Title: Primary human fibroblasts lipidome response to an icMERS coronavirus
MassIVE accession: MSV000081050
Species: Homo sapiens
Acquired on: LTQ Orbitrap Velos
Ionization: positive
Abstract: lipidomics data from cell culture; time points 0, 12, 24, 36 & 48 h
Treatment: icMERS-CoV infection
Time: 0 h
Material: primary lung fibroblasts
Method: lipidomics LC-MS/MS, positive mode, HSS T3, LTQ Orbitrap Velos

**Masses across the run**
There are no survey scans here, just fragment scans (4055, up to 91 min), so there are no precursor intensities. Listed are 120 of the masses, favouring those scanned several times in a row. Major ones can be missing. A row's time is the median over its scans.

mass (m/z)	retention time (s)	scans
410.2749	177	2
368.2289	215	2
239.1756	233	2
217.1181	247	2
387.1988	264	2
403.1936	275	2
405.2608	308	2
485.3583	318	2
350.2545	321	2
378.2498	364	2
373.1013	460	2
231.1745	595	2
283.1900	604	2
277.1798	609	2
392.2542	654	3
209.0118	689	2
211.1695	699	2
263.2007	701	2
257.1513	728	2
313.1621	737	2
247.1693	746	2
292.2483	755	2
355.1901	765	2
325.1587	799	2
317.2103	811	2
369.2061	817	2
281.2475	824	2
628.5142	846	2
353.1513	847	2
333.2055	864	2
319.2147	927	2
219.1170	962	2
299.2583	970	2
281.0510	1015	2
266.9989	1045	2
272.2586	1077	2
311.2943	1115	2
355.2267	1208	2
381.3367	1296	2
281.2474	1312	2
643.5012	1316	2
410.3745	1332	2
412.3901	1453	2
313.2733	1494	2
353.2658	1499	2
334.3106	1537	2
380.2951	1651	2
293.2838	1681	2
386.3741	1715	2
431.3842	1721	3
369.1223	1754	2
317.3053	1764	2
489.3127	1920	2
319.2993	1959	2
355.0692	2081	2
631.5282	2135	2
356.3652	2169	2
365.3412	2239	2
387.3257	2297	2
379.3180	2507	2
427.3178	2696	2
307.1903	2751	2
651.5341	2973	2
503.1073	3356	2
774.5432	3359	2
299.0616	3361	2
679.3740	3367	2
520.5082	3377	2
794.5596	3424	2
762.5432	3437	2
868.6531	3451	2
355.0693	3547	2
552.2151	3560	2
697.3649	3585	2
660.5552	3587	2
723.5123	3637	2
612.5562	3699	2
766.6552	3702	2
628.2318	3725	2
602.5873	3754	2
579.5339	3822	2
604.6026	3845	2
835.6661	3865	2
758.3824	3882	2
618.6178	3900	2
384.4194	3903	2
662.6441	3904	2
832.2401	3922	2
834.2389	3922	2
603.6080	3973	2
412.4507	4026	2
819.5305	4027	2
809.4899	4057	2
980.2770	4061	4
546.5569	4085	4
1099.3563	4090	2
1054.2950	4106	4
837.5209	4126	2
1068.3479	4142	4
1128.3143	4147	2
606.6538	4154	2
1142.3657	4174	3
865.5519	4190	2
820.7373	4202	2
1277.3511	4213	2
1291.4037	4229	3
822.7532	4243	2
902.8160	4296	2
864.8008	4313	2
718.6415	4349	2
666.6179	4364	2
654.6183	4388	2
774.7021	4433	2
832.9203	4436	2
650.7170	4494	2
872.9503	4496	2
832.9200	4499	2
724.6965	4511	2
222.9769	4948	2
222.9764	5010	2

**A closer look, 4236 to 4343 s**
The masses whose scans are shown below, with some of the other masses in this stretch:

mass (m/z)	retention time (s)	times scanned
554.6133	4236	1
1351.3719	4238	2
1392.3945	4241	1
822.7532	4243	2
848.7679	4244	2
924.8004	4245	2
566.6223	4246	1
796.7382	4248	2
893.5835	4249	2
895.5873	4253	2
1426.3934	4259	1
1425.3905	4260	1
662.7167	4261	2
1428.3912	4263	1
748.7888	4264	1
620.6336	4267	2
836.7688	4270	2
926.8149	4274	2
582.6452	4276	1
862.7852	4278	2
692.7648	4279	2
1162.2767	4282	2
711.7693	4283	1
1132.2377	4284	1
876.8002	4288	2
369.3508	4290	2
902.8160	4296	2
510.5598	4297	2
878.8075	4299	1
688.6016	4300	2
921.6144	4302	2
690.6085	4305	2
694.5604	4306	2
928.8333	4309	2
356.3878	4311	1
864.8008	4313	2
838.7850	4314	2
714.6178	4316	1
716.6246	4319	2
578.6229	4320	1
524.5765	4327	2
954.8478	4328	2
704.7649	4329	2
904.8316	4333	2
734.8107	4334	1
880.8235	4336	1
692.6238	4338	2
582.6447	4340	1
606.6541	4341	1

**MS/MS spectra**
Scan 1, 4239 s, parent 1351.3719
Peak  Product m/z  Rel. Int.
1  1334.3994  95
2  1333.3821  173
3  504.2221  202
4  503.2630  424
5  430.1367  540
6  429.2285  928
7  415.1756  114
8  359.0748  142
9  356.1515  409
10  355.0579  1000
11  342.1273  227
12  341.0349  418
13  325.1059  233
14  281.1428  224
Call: Likely siloxane background ion. A better scan would help confirm this. Confidence 0.93.

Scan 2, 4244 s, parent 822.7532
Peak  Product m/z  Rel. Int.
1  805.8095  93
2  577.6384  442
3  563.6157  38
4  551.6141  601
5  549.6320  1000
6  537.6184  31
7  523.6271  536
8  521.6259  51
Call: C51H100NO6+; most likely C51H96O6 as [M+NH4]+. No structure assigned. A better scan would help confirm this. Confidence 0.93.
Annotated peaks: 549.6320: C39H81+; 551.6141: C38H79O+

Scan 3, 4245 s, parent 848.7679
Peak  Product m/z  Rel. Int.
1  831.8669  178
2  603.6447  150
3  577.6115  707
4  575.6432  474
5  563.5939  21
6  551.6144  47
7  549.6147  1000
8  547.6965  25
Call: Ion formula C53H102NO6+; adduct and structure open. A better scan would help confirm this.

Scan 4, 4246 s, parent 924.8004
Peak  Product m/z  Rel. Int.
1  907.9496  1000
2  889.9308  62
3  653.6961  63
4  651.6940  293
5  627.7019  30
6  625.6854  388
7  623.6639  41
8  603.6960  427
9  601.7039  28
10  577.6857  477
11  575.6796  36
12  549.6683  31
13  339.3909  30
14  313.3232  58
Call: Best ion formula, uncertain: C59H106NO6+. A better scan would help confirm this.

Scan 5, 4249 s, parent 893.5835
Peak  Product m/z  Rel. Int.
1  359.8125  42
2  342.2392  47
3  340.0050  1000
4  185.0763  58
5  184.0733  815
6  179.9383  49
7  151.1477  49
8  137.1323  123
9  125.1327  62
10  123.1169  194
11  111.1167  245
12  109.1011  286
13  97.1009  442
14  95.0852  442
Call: Small ions: 137.1323 C10H17+, 125.1327 C9H17+, 123.1169 C9H15+, 111.1167 C8H15+, 109.1011 C8H13+, 97.1009 C7H13+, 95.0852 C7H11+.

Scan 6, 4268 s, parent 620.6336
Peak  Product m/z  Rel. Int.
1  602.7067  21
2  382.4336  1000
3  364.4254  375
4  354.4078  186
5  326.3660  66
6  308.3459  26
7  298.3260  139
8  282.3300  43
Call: Ion formula C41H82NO2+; adduct and structure open. A better scan would help confirm this. Some main peaks are unassigned, so the spectrum may be mixed.

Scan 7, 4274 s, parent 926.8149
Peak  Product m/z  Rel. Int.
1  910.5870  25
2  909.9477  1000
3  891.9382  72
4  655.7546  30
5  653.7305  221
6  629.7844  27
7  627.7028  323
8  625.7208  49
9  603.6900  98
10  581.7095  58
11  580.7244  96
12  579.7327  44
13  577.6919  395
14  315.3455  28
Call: Best ion formula, uncertain: C59H108NO6+. A better scan would help confirm this. Some main peaks are unassigned, so the spectrum may be mixed.

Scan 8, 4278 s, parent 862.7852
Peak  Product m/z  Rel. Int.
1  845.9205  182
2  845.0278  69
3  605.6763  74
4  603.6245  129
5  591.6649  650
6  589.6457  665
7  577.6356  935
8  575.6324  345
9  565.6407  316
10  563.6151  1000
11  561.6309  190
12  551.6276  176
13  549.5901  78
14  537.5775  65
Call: Best ion formula, uncertain: C54H104NO6+.

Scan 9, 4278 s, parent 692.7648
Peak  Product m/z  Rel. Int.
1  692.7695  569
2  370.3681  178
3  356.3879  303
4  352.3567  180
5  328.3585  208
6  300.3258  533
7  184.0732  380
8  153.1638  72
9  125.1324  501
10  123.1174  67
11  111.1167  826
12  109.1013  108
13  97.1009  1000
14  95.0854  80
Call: Small ions: 153.1638 C11H21+, 125.1324 C9H17+, 111.1167 C8H15+, 109.1013 C8H13+, 97.1009 C7H13+, 95.0854 C7H11+. Candidate ion formulas, none certain: C47H98NO+, score 0.45.

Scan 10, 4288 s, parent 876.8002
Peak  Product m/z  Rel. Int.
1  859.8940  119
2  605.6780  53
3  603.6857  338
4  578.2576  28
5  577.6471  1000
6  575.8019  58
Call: Ion formula C55H106NO6+; adduct and structure open. A better scan would help confirm this.

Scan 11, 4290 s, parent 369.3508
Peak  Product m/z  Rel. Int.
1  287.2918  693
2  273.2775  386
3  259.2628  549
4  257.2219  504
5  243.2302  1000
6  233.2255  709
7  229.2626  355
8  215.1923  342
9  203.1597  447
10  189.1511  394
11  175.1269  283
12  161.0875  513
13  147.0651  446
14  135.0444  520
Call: Ion formula C27H45+; adduct and structure open. A better scan would help confirm this. Some main peaks are unassigned, so the spectrum may be mixed.

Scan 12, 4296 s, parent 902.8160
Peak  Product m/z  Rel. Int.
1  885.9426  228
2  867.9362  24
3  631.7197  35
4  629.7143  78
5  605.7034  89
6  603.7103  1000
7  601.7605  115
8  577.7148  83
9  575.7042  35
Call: Best ion formula, uncertain: C57H108NO6+.

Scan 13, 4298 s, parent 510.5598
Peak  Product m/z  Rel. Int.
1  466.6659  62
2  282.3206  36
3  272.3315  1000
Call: Ion formula C34H72NO+; adduct and structure open. A better scan would help confirm this. Some main peaks are unassigned, so the spectrum may be mixed.

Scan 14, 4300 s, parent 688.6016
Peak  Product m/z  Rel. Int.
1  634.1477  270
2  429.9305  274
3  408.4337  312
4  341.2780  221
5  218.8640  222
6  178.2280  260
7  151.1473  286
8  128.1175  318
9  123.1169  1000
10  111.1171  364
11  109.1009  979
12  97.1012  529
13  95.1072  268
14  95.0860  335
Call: Best ion formula, uncertain: C47H78NO2+. Confidence 0.80.
Annotated peaks: 95.0860: C7H11+; 97.1012: C7H13+; 109.1009: C8H13+; 111.1171: C8H15+; 123.1169: C9H15+; 151.1473: C11H19+

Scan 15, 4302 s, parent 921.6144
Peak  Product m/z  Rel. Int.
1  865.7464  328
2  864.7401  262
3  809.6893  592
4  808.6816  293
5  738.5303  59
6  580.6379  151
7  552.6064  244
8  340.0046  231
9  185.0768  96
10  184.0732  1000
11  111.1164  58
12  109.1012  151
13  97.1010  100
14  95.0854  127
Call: Small ions: 111.1164 C8H15+, 109.1012 C8H13+, 97.1010 C7H13+, 95.0854 C7H11+.

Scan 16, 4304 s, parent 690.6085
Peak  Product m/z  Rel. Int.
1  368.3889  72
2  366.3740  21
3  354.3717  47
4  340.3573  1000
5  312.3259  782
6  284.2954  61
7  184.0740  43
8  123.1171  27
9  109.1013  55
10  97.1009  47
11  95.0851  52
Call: Best ion formula, uncertain: C47H78NO2+. The selected precursor is its M+2 isotope peak. Confidence 0.66.

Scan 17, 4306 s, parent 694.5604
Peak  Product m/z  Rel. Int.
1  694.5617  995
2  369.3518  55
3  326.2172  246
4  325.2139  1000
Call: A weak lead: CE 20:5, C47H74O2, [M+Na]+. The selected precursor is its M+1 isotope peak. Confidence 0.58.

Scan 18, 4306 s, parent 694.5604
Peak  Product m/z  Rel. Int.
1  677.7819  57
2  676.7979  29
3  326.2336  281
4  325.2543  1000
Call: Best ion formula, uncertain: C47H74NaO2+. The selected precursor is its M+1 isotope peak.

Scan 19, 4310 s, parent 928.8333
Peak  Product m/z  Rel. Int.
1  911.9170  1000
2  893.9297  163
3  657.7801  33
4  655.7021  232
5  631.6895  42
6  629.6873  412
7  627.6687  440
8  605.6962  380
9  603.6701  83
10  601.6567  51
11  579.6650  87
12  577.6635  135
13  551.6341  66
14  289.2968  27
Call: Best ion formula, uncertain: C59H110NO6+.

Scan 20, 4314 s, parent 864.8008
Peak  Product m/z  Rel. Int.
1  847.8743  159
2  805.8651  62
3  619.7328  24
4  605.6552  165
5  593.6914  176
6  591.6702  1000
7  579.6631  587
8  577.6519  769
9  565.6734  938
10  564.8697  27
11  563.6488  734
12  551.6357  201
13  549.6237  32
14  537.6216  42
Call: Best ion formula, uncertain: C54H106NO6+.

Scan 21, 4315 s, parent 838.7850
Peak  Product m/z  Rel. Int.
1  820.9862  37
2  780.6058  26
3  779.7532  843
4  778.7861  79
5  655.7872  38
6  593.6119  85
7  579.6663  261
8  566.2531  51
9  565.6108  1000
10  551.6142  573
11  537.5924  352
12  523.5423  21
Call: Best ion formula, uncertain: C52H104NO6+.

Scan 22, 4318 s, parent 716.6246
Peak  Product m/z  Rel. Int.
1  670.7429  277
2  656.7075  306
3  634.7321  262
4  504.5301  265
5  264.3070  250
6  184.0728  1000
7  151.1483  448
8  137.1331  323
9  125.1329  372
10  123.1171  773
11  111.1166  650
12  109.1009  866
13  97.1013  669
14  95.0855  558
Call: Small ions: 151.1483 C11H19+, 125.1329 C9H17+, 123.1171 C9H15+, 111.1166 C8H15+, 109.1009 C8H13+, 97.1013 C7H13+, 95.0855 C7H11+.

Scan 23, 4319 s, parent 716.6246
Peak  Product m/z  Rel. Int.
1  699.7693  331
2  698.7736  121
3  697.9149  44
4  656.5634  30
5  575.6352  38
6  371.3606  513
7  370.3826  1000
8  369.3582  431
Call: Ion formula C49H80NO2+; adduct and structure open. The selected precursor is its M+2 isotope peak.

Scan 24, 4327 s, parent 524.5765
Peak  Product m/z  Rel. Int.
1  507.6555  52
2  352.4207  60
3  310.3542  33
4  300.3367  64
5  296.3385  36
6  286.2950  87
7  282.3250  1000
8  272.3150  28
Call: Ion formula C35H74NO+; adduct and structure open. A better scan would help confirm this.

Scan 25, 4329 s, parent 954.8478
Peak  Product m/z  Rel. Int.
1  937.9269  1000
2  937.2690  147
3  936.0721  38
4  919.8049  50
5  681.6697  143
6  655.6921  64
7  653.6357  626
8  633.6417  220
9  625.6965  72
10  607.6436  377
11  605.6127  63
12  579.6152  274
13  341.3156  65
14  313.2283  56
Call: Best ion formula, uncertain: C61H112NO6+.

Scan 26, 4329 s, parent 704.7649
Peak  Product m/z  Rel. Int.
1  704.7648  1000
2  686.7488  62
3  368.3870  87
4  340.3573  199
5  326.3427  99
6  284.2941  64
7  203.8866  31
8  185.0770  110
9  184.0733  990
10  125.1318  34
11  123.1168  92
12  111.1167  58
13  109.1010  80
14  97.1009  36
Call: Small ions: 123.1168 C9H15+, 111.1167 C8H15+, 109.1010 C8H13+.

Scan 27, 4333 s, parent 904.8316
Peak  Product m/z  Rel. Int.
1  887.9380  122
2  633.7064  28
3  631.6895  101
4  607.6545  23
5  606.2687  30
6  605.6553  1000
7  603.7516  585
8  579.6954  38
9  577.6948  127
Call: Best ion formula, uncertain: C57H110NO6+. A better scan would help confirm this.

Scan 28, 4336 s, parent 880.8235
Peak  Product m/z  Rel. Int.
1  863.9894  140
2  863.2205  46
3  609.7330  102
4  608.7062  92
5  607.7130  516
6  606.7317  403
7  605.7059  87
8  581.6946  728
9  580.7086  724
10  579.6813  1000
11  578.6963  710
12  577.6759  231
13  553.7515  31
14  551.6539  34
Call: Best ion formula, uncertain: C55H108NO6+. The selected precursor is its M+2 isotope peak.

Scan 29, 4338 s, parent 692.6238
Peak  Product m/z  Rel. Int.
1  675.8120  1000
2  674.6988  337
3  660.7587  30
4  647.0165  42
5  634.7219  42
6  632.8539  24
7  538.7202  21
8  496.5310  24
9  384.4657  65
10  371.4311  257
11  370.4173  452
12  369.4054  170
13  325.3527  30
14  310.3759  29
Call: Likely inorganic or metal-containing ion. Confidence 0.65.

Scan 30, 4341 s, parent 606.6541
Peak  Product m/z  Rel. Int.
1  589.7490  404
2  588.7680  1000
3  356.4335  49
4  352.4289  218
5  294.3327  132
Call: Likely inorganic or metal-containing ion. A better scan would help confirm this. Confidence 0.78.

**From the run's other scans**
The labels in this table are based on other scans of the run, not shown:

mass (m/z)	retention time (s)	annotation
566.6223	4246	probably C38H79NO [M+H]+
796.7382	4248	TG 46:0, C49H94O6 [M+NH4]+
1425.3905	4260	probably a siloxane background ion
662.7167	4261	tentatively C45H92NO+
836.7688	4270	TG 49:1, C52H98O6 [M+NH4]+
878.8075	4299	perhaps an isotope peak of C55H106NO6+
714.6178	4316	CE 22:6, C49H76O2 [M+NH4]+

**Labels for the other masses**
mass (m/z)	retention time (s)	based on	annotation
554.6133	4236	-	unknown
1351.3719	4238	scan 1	probably a siloxane background ion
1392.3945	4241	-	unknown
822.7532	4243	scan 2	probably C51H96O6 [M+NH4]+
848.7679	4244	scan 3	probably C53H102NO6+
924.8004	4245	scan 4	tentatively C59H106NO6+
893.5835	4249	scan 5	unknown
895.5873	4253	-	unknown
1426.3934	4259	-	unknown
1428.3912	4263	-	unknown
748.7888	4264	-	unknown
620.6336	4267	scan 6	probably C41H82NO2+ (the spectrum may be mixed)
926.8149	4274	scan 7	tentatively C59H108NO6+ (the spectrum may be mixed)
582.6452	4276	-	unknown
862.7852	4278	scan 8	tentatively C54H104NO6+
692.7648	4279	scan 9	unknown
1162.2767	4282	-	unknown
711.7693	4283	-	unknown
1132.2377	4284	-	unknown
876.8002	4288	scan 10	probably C55H106NO6+
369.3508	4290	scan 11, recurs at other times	probably C27H45+ (the spectrum may be mixed) (perhaps background, or a peak's tail)
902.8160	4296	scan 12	tentatively C57H108NO6+
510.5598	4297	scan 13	probably C34H72NO+ (the spectrum may be mixed)
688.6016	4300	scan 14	tentatively C47H78NO2+
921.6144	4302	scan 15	unknown
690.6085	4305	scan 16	perhaps an isotope peak of C47H78NO2+
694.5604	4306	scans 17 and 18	perhaps an isotope peak of C47H74NaO2+
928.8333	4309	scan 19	tentatively C59H110NO6+
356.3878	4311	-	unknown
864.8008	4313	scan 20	tentatively C54H106NO6+
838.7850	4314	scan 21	tentatively C52H104NO6+
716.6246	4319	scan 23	perhaps an isotope peak of C49H80NO2+
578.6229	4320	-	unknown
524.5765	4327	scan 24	probably C35H74NO+
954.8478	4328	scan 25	tentatively C61H112NO6+
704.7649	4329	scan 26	unknown
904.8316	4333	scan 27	tentatively C57H110NO6+
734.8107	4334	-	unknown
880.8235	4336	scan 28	perhaps an isotope peak of C55H108NO6+
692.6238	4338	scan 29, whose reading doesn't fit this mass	unknown
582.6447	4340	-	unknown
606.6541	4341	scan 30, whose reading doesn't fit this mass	unknown